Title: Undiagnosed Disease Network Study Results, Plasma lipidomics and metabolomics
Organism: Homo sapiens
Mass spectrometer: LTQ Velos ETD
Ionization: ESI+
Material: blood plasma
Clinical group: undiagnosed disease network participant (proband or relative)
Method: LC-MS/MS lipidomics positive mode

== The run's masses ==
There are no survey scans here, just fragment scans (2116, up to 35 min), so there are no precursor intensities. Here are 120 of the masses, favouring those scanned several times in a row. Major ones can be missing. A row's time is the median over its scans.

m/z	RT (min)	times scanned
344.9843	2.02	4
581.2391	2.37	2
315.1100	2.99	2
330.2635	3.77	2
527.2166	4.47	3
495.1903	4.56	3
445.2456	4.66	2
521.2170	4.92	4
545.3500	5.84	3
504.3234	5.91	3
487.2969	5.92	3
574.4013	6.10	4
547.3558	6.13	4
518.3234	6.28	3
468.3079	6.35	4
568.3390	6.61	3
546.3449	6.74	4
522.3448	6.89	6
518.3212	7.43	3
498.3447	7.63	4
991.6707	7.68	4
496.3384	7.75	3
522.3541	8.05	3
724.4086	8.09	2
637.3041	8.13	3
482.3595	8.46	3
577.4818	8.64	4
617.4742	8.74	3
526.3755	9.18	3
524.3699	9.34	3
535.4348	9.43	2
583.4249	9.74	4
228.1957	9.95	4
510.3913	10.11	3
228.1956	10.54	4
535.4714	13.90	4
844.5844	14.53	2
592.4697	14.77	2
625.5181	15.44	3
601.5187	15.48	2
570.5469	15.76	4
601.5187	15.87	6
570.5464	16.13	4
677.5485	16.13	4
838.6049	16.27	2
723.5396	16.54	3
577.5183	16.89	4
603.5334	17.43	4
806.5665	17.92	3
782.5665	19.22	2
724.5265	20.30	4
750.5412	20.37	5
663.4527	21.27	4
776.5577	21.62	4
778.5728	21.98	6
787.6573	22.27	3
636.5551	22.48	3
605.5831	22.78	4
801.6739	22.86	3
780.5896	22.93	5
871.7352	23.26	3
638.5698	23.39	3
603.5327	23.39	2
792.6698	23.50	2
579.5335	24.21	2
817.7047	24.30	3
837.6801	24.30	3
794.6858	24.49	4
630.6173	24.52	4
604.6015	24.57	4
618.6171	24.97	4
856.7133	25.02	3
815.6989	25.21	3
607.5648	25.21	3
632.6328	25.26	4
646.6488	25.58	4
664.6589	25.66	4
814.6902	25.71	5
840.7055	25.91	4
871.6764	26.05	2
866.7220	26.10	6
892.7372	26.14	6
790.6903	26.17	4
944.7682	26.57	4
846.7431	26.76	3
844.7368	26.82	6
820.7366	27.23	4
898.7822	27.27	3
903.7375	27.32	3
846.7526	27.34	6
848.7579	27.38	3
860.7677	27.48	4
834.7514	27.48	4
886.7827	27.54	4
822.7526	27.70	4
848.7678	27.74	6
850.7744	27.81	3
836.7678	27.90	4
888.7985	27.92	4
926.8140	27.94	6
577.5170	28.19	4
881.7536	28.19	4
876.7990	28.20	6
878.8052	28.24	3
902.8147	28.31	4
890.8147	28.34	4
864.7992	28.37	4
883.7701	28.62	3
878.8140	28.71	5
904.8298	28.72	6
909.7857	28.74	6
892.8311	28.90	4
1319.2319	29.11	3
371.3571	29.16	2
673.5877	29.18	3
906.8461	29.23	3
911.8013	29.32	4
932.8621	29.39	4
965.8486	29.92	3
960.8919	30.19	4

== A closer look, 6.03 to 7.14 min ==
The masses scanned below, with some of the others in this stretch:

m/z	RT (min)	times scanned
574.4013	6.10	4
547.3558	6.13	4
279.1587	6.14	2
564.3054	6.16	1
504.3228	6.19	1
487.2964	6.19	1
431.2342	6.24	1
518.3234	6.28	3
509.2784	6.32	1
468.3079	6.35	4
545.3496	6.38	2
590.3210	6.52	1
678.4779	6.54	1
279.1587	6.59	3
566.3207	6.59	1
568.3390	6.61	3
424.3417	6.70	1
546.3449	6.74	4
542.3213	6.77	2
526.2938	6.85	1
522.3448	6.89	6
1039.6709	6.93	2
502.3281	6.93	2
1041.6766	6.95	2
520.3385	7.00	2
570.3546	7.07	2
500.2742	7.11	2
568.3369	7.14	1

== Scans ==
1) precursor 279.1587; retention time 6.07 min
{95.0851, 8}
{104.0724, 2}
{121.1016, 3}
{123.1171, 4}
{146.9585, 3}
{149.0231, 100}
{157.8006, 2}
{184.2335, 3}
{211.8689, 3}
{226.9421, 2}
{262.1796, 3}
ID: Tentatively Dibutyl phthalate, CCCCOC(=O)c1ccccc1C(=O)OCCCC or a related isomer (C16H22O4, [M+H]+). Likely class: Benzene and substituted derivatives.

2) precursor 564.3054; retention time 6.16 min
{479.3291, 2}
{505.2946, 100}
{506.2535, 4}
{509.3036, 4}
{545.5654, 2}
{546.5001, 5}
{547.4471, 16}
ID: Likely the lipid LPC 20:5 (C28H48NO7P, [M+Na]+). Another ion of the same compound would help confirm this.

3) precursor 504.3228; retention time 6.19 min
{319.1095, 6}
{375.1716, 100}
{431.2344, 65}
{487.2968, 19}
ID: Neutral losses: NH3 to 487.2968. Tentative composition C29H47NO4P+.
Structure candidates for C29H43O4P [M+NH4]+, most likely first: CC(C)(C)c1cc2c(c(C(C)(C)C)c1)OP(=O)(O)Oc1c(cc(C(C)(C)C)cc1C(C)(C)C)C2, p=47%; none of these, p=53%

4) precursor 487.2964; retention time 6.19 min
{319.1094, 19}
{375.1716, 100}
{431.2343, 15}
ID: Neutral losses: C4H8 to 431.2343. Tentatively CC(C)(C)c1cc2c(c(C(C)(C)C)c1)OP(=O)(O)Oc1c(cc(C(C)(C)C)cc1C(C)(C)C)C2 (C29H43O4P, [M+H]+). Likely class: Organic phosphoric acids and derivatives.
Structure candidates for C29H43O4P [M+H]+, most likely first: CC(C)(C)c1cc2c(c(C(C)(C)C)c1)OP(=O)(O)Oc1c(cc(C(C)(C)C)cc1C(C)(C)C)C2, p=53%; CC(C)(C)c1ccc2c(C(C)(C)C)c1Cc1c(C(C)(C)C)ccc(c1C(C)(C)C)OP(=O)(O)O2, p=4%; COP1(=O)Oc2c(cc(C(C)(C)C)cc2C(C)(C)C)-c2cc(C(C)(C)C)cc(C(C)(C)C)c2O1, p=4%; CC(C)(C)c1cc2c(c(C(C)(C)C)c1)Cc1c(cc(C(C)(C)C)cc1C(C)(C)C)OP(=O)(O)O2, p=4%; none of these, p=35%

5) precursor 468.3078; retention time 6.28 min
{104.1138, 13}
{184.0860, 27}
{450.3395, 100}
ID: Composition C22H47NO7P+; not identified further. A better scan would help confirm this. Much of the strong signal is not assigned to this ion.

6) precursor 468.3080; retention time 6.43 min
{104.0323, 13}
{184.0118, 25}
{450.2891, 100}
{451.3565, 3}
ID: Composition C22H47NO7P+; not identified further. A better scan would help confirm this. Much of the strong signal is not assigned to this ion.

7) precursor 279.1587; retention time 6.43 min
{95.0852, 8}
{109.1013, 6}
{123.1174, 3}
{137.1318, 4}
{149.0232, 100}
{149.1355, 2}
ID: Tentatively Dibutyl phthalate, CCCCOC(=O)c1ccccc1C(=O)OCCCC or a related isomer (C16H22O4, [M+H]+). Likely class: Benzene and substituted derivatives.

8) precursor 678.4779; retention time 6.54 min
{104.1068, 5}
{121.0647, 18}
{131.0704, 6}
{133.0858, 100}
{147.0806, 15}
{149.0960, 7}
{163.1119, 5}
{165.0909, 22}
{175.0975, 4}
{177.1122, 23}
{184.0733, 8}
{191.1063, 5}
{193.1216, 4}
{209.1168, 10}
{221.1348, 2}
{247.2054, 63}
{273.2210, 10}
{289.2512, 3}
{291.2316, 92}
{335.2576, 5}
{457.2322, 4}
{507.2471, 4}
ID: Composition C35H68NO11+; not identified further. Likely class: Phenol ethers.

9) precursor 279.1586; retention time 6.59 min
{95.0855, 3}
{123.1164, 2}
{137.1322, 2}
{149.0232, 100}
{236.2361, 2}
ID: Tentatively Dibutyl phthalate, CCCCOC(=O)c1ccccc1C(=O)OCCCC or a related isomer (C16H22O4, [M+H]+). Likely class: Benzene and substituted derivatives.

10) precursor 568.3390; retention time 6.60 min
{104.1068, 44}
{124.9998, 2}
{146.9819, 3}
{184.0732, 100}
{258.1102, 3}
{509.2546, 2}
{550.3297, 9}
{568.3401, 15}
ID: Likely the lipid LPC 22:6 (C30H50NO7P, [M+H]+).

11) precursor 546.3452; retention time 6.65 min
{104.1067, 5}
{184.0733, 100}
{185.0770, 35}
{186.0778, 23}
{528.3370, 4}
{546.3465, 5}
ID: Tentative composition C28H51NO7P+. The selected precursor is its M+2 isotope peak.

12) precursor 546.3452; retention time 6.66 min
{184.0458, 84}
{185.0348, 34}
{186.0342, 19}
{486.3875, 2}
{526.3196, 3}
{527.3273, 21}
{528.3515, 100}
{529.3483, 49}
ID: Tentative composition C28H51NO7P+. The selected precursor is its M+2 isotope peak.

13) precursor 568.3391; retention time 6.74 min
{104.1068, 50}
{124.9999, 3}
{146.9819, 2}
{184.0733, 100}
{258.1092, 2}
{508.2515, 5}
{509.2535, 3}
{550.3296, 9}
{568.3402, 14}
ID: Likely the lipid LPC 22:6 (C30H50NO7P, [M+H]+).

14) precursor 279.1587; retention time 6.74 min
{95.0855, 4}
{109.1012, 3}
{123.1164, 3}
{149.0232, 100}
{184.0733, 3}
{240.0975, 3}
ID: Tentatively Dibutyl phthalate, CCCCOC(=O)c1ccccc1C(=O)OCCCC or a related isomer (C16H22O4, [M+H]+). Likely class: Benzene and substituted derivatives.

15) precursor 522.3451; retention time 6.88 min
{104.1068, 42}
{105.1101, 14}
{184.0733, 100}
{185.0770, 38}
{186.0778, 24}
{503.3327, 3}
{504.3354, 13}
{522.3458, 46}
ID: Neutral losses: H2O to 504.3354. Likely the lipid LPC 18:2 (C26H50NO7P, [M+H]+). The selected precursor is its M+2 isotope peak.

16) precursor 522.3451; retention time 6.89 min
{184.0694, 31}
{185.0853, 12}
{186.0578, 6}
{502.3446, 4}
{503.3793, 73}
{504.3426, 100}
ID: Composition C26H51NO7P+; not identified further. The selected precursor is its M+2 isotope peak.

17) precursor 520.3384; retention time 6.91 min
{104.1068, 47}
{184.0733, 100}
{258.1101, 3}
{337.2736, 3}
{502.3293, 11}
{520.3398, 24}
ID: Level 3: LPC 18:2 | C26H50NO7P | [M+H]+.

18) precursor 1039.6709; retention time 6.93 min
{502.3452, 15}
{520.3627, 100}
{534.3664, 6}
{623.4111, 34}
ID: Comes out with scan 17, and together they fit one molecule, C26H50NO7P, as [M+H]+ there and [2M+H]+ here. So this ion is probably C52H101N2O14P2+.

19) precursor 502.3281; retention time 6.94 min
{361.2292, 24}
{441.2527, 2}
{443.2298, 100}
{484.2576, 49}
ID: Tentative composition C26H49NO6P+. A better scan would help confirm this.

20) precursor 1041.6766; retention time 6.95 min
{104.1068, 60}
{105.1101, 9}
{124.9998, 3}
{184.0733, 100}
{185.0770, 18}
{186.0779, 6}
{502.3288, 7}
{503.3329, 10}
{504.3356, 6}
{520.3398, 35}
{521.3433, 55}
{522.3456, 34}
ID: Tentative composition C52H101N2O14P2+. The selected precursor is its M+2 isotope peak.

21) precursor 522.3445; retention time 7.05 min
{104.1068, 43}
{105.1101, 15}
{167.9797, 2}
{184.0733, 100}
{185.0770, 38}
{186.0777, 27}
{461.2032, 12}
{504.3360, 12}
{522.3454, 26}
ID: Neutral losses: H2O to 504.3360. Small ions: 104.1068 C5H14NO+.

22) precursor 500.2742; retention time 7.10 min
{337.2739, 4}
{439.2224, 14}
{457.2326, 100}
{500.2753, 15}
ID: Tentatively the lipid LPE 18:2 (C23H44NO7P, [M+Na]+).

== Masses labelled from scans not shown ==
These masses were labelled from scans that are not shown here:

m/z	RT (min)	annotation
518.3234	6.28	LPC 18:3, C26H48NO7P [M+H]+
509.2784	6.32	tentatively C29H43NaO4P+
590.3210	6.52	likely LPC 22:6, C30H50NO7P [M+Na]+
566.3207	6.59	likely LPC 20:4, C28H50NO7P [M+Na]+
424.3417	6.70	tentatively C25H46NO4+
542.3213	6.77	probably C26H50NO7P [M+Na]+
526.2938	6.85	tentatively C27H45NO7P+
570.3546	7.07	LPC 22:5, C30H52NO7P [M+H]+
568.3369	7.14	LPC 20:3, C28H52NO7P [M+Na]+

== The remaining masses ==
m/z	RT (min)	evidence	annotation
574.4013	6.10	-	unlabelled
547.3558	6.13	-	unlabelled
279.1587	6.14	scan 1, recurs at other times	tentatively Dibutyl phthalate or an isomer, C16H22O4 [M+H]+, usually a lab contaminant (perhaps background, or a peak's tail)
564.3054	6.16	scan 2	likely LPC 20:5, C28H48NO7P [M+Na]+
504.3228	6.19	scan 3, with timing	probably [M+NH4]+ of the molecule that gives 487.2964 (C29H43O4P), usually a lab contaminant
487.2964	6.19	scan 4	tentatively CC(C)(C)c1cc2c(c(C(C)(C)C)c1)OP(=O)(O)Oc1c(cc(C(C)(C)C)cc1C(C)(C)C)C2, C29H43O4P [M+H]+, usually a lab contaminant
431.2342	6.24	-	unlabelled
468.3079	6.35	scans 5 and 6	probably C22H47NO7P+ (the spectrum may be mixed)
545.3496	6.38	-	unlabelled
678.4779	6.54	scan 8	C35H68NO11+
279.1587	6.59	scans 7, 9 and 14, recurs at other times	tentatively Dibutyl phthalate or an isomer, C16H22O4 [M+H]+, usually a lab contaminant (perhaps background, or a peak's tail)
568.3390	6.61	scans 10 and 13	likely LPC 22:6, C30H50NO7P [M+H]+
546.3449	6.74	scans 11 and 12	perhaps an isotope peak of C28H51NO7P+
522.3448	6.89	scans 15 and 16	perhaps an isotope peak of C26H51NO7P+
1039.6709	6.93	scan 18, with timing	probably [2M+H]+ of the molecule that gives 520.3385 (LPC 18:2)
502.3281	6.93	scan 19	tentatively C26H49NO6P+
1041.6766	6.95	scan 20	perhaps an isotope peak of C52H101N2O14P2+
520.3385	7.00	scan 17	LPC 18:2, C26H50NO7P [M+H]+
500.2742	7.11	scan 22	tentatively LPE 18:2, C23H44NO7P [M+Na]+

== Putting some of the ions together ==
- At 6.19 min, 2 masses probably come from one molecule, tentatively CC(C)(C)c1cc2c(c(C(C)(C)C)c1)OP(=O)(O)Oc1c(cc(C(C)(C)C)cc1C(C)(C)C)C2 (C29H43O4P), usually a lab contaminant: 487.2964 [M+H]+ and 504.3228 [M+NH4]+.
- At 7.00 min, 2 masses probably come from one molecule, LPC 18:2 (C26H50NO7P): 520.3385 [M+H]+ and 1039.6709 [2M+H]+.